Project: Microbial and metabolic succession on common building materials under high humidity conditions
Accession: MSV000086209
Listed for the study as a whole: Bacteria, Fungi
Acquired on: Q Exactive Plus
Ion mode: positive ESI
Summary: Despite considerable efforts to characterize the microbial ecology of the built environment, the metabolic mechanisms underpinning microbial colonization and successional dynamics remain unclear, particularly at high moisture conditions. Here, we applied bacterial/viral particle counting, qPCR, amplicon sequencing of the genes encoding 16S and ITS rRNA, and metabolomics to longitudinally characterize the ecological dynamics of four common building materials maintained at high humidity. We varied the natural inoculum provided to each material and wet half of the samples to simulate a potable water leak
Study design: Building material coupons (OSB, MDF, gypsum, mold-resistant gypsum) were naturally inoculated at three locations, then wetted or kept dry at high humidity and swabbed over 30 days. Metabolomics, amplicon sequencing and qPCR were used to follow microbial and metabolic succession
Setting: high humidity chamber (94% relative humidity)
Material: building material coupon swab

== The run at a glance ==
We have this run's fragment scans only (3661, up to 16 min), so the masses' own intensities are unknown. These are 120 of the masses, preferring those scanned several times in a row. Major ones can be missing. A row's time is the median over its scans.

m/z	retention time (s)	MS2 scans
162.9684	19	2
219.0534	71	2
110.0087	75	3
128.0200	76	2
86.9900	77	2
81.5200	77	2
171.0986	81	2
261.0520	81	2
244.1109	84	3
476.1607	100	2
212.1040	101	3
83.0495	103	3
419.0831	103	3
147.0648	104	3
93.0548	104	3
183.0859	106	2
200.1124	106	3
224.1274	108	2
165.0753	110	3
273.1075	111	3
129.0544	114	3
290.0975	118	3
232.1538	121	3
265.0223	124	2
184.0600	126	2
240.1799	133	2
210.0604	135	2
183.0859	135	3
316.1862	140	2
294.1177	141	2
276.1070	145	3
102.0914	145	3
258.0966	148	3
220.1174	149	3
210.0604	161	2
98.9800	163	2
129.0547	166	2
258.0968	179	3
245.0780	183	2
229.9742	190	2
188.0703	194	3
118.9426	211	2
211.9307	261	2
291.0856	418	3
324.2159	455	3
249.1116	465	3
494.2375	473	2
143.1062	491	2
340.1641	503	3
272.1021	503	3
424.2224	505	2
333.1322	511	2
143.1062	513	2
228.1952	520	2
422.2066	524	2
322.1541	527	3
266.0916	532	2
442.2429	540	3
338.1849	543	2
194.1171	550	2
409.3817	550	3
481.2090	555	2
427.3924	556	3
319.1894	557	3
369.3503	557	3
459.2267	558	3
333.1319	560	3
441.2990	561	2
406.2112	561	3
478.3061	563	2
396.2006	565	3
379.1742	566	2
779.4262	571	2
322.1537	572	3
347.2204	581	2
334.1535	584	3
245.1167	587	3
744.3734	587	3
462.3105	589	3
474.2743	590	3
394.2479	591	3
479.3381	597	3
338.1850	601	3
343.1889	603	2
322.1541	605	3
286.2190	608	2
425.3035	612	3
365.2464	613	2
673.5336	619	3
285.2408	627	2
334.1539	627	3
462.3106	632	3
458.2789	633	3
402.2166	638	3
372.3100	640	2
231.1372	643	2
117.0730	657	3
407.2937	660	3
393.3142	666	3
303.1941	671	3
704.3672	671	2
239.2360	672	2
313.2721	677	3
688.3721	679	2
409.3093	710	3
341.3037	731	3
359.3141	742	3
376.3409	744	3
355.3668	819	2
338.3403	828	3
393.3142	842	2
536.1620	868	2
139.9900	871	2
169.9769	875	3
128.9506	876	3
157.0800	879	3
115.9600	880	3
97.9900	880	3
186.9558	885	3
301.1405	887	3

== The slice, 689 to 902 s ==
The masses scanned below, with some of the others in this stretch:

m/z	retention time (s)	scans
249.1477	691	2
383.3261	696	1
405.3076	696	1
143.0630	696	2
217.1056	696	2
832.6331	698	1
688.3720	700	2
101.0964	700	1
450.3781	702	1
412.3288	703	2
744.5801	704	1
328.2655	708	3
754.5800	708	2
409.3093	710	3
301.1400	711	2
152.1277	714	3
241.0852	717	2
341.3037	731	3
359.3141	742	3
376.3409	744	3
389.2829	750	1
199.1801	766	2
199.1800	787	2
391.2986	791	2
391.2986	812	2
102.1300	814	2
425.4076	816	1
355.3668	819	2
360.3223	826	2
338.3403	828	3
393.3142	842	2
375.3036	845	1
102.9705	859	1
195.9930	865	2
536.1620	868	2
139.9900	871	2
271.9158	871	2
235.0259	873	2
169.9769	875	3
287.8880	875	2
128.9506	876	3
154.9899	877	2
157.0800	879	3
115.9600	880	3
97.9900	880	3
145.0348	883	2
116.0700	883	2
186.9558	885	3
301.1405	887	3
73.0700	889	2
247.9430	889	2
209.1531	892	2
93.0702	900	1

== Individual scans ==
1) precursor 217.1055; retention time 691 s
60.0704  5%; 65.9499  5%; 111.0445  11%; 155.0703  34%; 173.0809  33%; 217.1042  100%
Fragments with one fitting formula: 155.0703 C8H11O3+. Candidate ion formulas, none certain: C10H17O5+, score 0.23. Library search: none.

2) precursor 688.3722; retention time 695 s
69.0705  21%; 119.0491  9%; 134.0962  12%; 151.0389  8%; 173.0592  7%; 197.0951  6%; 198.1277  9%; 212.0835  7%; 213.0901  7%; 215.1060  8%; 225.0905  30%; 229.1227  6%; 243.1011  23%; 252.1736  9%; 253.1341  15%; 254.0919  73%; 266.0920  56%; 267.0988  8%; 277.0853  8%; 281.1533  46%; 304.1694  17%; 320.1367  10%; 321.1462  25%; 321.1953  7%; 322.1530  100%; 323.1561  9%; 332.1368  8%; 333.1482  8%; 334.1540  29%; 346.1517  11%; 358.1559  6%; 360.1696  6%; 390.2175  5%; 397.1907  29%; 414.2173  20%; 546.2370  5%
[M+H]+ of C43H49N3O5; a weak lead is C=CC(C)(C)c1[nH]c2cc(CC=C(C)C)ccc2c1C=C1NC(=O)C2(CC(C=Cc3c(O)cc(CC=C(C)C)c(O)c3C=O)C=CC2C)NC1=O or something close to it.
Peak formulas, by exact mass:
69.0705 C5H9+
119.0491 C8H7O+
134.0962 C9H12N+
151.0389 C8H7O3+
173.0592 C11H9O2+
198.1277 C14H16N+
213.0901 C14H13O2+
215.1060 C14H15O2+
225.0905 C15H13O2+
229.1227 C15H17O2+
243.1011 C15H15O3+
252.1736 C18H22N+
253.1341 C16H17N2O+
254.0919 C14H12N3O2+
266.0920 C15H12N3O2+
267.0988 C12H15N2O5+
277.0853 C18H13O3+
281.1533 C19H21O2+
304.1694 C21H22NO+
320.1367 C16H20N2O5+•
321.1462 C16H21N2O5+
321.1953 C21H25N2O+
322.1530 C16H22N2O5+•
333.1482 C22H21O3+
334.1540 C20H20N3O2+
346.1517 C18H22N2O5+•
358.1559 C22H20N3O2+
360.1696 C22H22N3O2+
390.2175 C24H28N3O2+
397.1907 C26H25N2O2+
414.2173 C26H28N3O2+
546.2370 C34H32N3O4+
Ranked candidates for C43H49N3O5 [M+H]+:
C=CC(C)(C)c1[nH]c2cc(CC=C(C)C)ccc2c1C=C1NC(=O)C2(CC(C=Cc3c(O)cc(CC=C(C)C)c(O)c3C=O)C=CC2C)NC1=O 21%
Cryptoechinuline B, C=CC(C)(C)c1[nH]c2cc(CC=C(C)C)ccc2c1C=C1NC(=O)C2(CC(C)C=CC2C=Cc2c(O)cc(CC=C(C)C)c(O)c2C=O)NC1=O 16%
other 63%

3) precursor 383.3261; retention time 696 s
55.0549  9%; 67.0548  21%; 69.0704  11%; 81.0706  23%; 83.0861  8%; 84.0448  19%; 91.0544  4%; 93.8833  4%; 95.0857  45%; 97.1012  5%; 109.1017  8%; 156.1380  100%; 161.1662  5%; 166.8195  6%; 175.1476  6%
Tentative composition C22H43N2O3+. This ion alone may not settle the call.
Peak formulas, by exact mass:
55.0549 C4H7+
67.0548 C5H7+
69.0704 C5H9+
81.0706 C6H9+
83.0861 C6H11+
84.0448 C4H6NO+
91.0544 C7H7+
95.0857 C7H11+
97.1012 C7H13+
109.1017 C8H13+
156.1380 C9H18NO+
175.1476 C13H19+

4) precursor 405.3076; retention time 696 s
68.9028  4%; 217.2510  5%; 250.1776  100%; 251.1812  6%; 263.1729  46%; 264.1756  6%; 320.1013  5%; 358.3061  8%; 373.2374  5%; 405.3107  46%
Tentative composition C22H42N2NaO3+.
Peak formulas, by exact mass:
250.1776 C13H25NNaO2+
263.1729 C13H24N2NaO2+
405.3107 precursor

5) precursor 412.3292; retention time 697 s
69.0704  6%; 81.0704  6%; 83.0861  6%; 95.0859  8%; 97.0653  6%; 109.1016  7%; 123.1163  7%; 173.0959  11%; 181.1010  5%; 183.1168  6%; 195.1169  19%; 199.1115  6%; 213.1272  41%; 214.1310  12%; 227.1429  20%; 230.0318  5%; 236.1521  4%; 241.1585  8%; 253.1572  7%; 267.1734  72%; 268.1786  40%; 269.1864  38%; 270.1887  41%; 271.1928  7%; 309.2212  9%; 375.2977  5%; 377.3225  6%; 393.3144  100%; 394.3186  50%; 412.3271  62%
Losses from the precursor: H2O to 394.3186. Fragments with one fitting formula: 123.1163 C9H15+, 109.1016 C8H13+, 97.0653 C6H9O+, 95.0859 C7H11+, 83.0861 C6H11+, 81.0704 C6H9+, 69.0704 C5H9+. No confident formula. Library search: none.

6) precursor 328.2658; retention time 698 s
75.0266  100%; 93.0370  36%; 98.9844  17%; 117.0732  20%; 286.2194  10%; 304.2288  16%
Losses from the precursor: C3H6 to 286.2194. Candidate ion formulas, none certain: C19H38NOS+, score 0.45. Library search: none.

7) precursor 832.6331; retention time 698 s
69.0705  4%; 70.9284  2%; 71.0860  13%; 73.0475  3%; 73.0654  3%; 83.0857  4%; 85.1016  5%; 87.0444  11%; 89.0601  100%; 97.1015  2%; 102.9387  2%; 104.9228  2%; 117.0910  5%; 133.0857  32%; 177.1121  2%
[M+NH4]+ of C42H86O14; a weak lead is CCCCCCCCCCCCCCCCOCCOCCOCCOCCOCCOCCOCCOCCOCCOCCOCCOCCOCCO or something close to it. Likely class: Organooxygen compounds.
Peak formulas, by exact mass:
71.0860 C5H11+
85.1016 C6H13+
87.0444 C4H7O2+
89.0601 C4H9O2+
117.0910 C6H13O2+
133.0857 C6H13O3+

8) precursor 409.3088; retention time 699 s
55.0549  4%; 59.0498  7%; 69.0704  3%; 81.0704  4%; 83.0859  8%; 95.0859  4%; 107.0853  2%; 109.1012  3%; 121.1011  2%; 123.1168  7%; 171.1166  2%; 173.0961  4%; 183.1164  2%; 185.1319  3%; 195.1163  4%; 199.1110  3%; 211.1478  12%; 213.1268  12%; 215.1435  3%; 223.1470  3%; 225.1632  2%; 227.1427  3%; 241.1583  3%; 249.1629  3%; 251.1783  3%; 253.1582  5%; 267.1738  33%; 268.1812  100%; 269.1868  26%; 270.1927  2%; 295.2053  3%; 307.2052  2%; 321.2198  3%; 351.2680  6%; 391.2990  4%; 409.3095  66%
Tentatively 25-hydroxyergosta-4,6,8(14),22-tetraen-3-one, CC(C=CC(C)C(C)(C)O)C1CCC2=C3C=CC4=CC(=O)CCC4(C)C3CCC21C (C28H40O2, [M+H]+).
Peak formulas, by exact mass:
59.0498 C3H7O+
81.0704 C6H9+
83.0859 C6H11+
95.0859 C7H11+
123.1168 C9H15+
173.0961 C12H13O+
211.1478 C16H19+
213.1268 C15H17O+
253.1582 C18H21O+
267.1738 C19H23O+
268.1812 C19H24O+•
351.2680 C25H35O+ (loss of C3H6O)
391.2990 C28H39O+ (loss of H2O)
409.3095 precursor
Ranked candidates for C28H40O2 [M+H]+:
25-hydroxyergosta-4,6,8(14),22-tetraen-3-one, CC(C=CC(C)C(C)(C)O)C1CCC2=C3C=CC4=CC(=O)CCC4(C)C3CCC21C 57%
other 43%

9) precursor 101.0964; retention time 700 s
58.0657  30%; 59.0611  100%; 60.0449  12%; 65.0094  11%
Tentative composition C6H13O+. Possibly formed in the source. Much of the strong signal is not assigned to this ion.

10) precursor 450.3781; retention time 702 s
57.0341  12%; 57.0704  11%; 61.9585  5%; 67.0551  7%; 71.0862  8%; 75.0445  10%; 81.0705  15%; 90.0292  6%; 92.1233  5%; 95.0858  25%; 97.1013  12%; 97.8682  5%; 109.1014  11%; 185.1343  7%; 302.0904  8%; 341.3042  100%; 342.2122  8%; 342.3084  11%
[M+NH4]+ of C24H48O6; a weak lead is 3-(2,3-Dihydroxypropoxy)-2-hydroxypropyl stearate, CCCCCCCCCCCCCCCCCC(=O)OCC(O)COCC(O)CO or something close to it.
Peak formulas, by exact mass:
57.0341 C3H5O+
57.0704 C4H9+
67.0551 C5H7+
71.0862 C5H11+
75.0445 C3H7O2+
81.0705 C6H9+
95.0858 C7H11+
97.1013 C7H13+
109.1014 C8H13+
341.3042 C21H41O3+
Ranked candidates for C24H48O6 [M+NH4]+:
3-(2,3-Dihydroxypropoxy)-2-hydroxypropyl stearate, CCCCCCCCCCCCCCCCCC(=O)OCC(O)COCC(O)CO 27%
CCCCCCCCCCCCCCCCCC(=O)OC(CO)COCC(O)CO 8%
CC(C)CCCCCCCCCCCCCCC(=O)OCC(O)COCC(O)CO 4%
other 61%

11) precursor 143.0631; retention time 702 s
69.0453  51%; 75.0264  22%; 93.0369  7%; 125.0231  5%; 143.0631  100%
C6H11N2S+; most likely C6H10N2S as [M+H]+. No structure assigned.
Peak formulas, by exact mass:
69.0453 C3H5N2+ (loss of C3H6S)
75.0264 C3H7S+ (loss of C3H4N2)
143.0631 precursor
Ranked candidates for C6H10N2S [M+H]+:
3-imidazol-1-ylpropane-1-thiol, SCCCn1ccnc1 48%
1-imidazol-1-ylpropane-2-thiol, CC(S)Cn1ccnc1 3%
other 49%

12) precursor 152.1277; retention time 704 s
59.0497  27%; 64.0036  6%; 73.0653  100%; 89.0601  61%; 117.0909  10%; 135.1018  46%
Likely 2-(2-Ethoxyethoxy)ethanol, CCOCCOCCO (C6H14O3, [M+NH4]+).
Peak formulas, by exact mass:
59.0497 C3H7O+
73.0653 C4H9O+ from *CCOCC
89.0601 C4H9O2+
117.0909 C6H13O2+ (loss of H2O + NH3)
135.1018 C6H15O3+ (loss of NH3)
Ranked candidates for C6H14O3 [M+NH4]+:
2-(2-Ethoxyethoxy)ethanol, CCOCCOCCO 81%
other 19%

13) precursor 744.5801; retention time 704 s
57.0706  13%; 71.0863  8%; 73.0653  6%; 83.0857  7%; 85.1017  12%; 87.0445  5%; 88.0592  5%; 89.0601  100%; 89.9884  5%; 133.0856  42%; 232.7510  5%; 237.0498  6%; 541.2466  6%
[M+NH4]+ of C38H78O12; a weak lead is CCCCCCCCCCCCCCCCOCCOCCOCCOCCOCCOCCOCCOCCOCCOCCOCCO or something close to it.
Peak formulas, by exact mass:
57.0706 C4H9+
71.0863 C5H11+
73.0653 C4H9O+
83.0857 C6H11+
85.1017 C6H13+
87.0445 C4H7O2+
89.0601 C4H9O2+
133.0856 C6H13O3+

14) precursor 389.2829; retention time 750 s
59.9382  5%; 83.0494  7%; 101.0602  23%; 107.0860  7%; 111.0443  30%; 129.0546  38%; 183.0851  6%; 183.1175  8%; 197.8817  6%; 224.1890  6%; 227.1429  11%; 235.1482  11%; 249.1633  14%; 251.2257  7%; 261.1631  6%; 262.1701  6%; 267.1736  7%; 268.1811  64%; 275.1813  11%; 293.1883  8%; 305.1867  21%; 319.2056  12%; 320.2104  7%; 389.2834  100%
Tentative composition C28H37O+. This ion alone may not settle the call.

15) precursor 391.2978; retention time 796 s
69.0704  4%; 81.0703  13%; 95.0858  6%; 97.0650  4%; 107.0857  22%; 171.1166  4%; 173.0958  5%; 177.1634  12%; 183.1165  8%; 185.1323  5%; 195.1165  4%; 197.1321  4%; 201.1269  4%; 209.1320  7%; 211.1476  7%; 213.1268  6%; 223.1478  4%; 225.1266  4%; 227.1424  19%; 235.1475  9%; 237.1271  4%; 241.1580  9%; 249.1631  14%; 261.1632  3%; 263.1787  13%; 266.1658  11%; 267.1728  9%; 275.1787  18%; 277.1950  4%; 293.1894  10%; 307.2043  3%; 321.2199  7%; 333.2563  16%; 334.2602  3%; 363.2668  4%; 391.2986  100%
Tentative composition C28H39O+.
Peak formulas, by exact mass:
69.0704 C5H9+
81.0703 C6H9+
95.0858 C7H11+
97.0650 C6H9O+
107.0857 C8H11+
171.1166 C13H15+
173.0958 C12H13O+
177.1634 C13H21+
183.1165 C14H15+
185.1323 C14H17+
195.1165 C15H15+
197.1321 C15H17+
201.1269 C14H17O+
209.1320 C16H17+
211.1476 C16H19+
213.1268 C15H17O+
223.1478 C17H19+
225.1266 C16H17O+
227.1424 C16H19O+
235.1475 C18H19+
237.1271 C17H17O+
241.1580 C17H21O+
249.1631 C19H21+
261.1632 C20H21+
263.1787 C20H23+
266.1658 C19H22O+•
275.1787 C21H23+
277.1950 C21H25+
293.1894 C21H25O+ (loss of C7H14)
307.2043 C22H27O+ (loss of C6H12)
321.2199 C23H29O+ (loss of C5H10)
333.2563 C25H33+ (loss of C3H6O)
363.2668 C26H35O+ (loss of C2H4)
391.2986 precursor

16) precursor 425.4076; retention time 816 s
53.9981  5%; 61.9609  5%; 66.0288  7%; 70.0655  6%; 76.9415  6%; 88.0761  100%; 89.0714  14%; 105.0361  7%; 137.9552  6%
Fragments with one fitting formula: 89.0714 C3H9N2O+, 88.0761 C4H10NO+, 70.0655 C4H8N+. Candidate ion formulas, none certain: C26H53N2O2+, score 0.29. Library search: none.

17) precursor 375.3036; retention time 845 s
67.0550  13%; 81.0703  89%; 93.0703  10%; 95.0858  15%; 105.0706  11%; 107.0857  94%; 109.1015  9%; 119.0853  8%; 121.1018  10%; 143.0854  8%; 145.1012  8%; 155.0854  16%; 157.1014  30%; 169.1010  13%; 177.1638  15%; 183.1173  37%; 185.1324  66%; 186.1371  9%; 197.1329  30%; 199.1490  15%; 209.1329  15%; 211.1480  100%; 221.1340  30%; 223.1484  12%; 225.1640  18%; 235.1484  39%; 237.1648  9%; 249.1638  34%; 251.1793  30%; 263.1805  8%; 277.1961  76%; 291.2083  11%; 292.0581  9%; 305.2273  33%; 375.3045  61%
Tentative composition C28H39+.
Peak formulas, by exact mass:
67.0550 C5H7+
81.0703 C6H9+
93.0703 C7H9+
95.0858 C7H11+
105.0706 C8H9+
107.0857 C8H11+
109.1015 C8H13+
119.0853 C9H11+
121.1018 C9H13+
143.0854 C11H11+
145.1012 C11H13+
155.0854 C12H11+
157.1014 C12H13+
169.1010 C13H13+
177.1638 C13H21+
183.1173 C14H15+
185.1324 C14H17+
197.1329 C15H17+
199.1490 C15H19+
209.1329 C16H17+
211.1480 C16H19+
223.1484 C17H19+
225.1640 C17H21+
235.1484 C18H19+
237.1648 C18H21+
249.1638 C19H21+
251.1793 C19H23+
263.1805 C20H23+
277.1961 C21H25+ (loss of C7H14)
305.2273 C23H29+ (loss of C5H10)
375.3045 precursor

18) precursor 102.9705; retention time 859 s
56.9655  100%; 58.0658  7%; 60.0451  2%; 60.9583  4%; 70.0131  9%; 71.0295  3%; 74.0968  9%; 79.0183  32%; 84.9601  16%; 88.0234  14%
Losses from the precursor: H2O to 84.9601, CH2O2 to 56.9655. No confident formula. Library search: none.

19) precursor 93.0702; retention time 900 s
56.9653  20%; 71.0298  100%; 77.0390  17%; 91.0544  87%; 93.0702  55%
Ion formula C7H9+; adduct and structure open. This scan alone may not settle the call.

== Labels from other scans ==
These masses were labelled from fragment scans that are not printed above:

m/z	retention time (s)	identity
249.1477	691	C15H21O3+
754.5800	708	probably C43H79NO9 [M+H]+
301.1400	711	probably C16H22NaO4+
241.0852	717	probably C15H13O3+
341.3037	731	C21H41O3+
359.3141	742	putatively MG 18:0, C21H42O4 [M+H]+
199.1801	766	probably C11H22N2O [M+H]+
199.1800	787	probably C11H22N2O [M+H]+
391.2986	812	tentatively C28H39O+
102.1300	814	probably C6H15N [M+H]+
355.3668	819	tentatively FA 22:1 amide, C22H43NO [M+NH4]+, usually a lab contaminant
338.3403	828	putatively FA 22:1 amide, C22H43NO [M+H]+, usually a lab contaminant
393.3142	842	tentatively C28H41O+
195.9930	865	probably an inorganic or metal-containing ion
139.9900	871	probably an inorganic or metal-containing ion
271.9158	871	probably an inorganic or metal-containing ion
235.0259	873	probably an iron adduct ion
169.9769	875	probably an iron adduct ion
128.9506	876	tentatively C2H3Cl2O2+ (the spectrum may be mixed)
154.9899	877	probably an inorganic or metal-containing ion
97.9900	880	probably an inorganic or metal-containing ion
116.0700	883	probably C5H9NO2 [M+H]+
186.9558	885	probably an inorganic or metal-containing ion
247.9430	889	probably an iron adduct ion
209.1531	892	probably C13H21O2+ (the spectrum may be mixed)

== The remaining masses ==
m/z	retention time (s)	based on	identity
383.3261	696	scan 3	tentatively C22H43N2O3+
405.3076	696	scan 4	tentatively C22H42N2NaO3+
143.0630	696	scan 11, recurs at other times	probably C6H10N2S [M+H]+ (perhaps background, or a peak's tail)
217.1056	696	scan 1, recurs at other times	not assigned (perhaps background, or a peak's tail)
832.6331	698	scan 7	tentatively CCCCCCCCCCCCCCCCOCCOCCOCCOCCOCCOCCOCCOCCOCCOCCOCCOCCOCCO or an isomer, C42H86O14 [M+NH4]+, usually a lab contaminant
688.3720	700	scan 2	tentatively C=CC(C)(C)c1[nH]c2cc(CC=C(C)C)ccc2c1C=C1NC(=O)C2(CC(C=Cc3c(O)cc(CC=C(C)C)c(O)c3C=O)C=CC2C)NC1=O or an isomer, C43H49N3O5 [M+H]+
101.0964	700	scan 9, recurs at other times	tentatively C6H13O+ (the spectrum may be mixed) (perhaps background, or a peak's tail)
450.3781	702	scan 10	tentatively 3-(2,3-Dihydroxypropoxy)-2-hydroxypropyl stearate or an isomer, C24H48O6 [M+NH4]+, usually a lab contaminant
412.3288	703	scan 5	not assigned
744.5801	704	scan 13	tentatively CCCCCCCCCCCCCCCCOCCOCCOCCOCCOCCOCCOCCOCCOCCOCCOCCO or an isomer, C38H78O12 [M+NH4]+, usually a lab contaminant
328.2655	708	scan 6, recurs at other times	not assigned (perhaps background, or a peak's tail)
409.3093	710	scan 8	tentatively 25-hydroxyergosta-4,6,8(14),22-tetraen-3-one, C28H40O2 [M+H]+
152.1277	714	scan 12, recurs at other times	likely 2-(2-Ethoxyethoxy)ethanol, C6H14O3 [M+NH4]+, usually a lab contaminant (perhaps background, or a peak's tail)
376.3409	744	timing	probably [M+NH4]+ of the molecule that gives 359.3141 (putatively MG 18:0)
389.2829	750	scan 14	tentatively C28H37O+
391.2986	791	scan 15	tentatively C28H39O+
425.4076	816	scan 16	not assigned
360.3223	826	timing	probably [M+Na]+ of the molecule that gives 338.3403 (putatively FA 22:1 amide), usually a lab contaminant
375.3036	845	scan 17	tentatively C28H39+
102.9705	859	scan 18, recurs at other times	not assigned (perhaps background, or a peak's tail)
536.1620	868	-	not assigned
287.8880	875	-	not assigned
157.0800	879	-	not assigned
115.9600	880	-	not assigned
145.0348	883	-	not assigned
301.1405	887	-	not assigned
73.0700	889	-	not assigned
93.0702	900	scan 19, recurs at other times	probably C7H9+ (perhaps background, or a peak's tail)

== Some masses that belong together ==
- At 742 s, 2 masses probably come from one molecule, putatively MG 18:0 (C21H42O4): 359.3141 [M+H]+ and 376.3409 [M+NH4]+.
- At 828 s, 2 masses probably come from one molecule, putatively FA 22:1 amide (C22H43NO), usually a lab contaminant: 338.3403 [M+H]+ and 360.3223 [M+Na]+.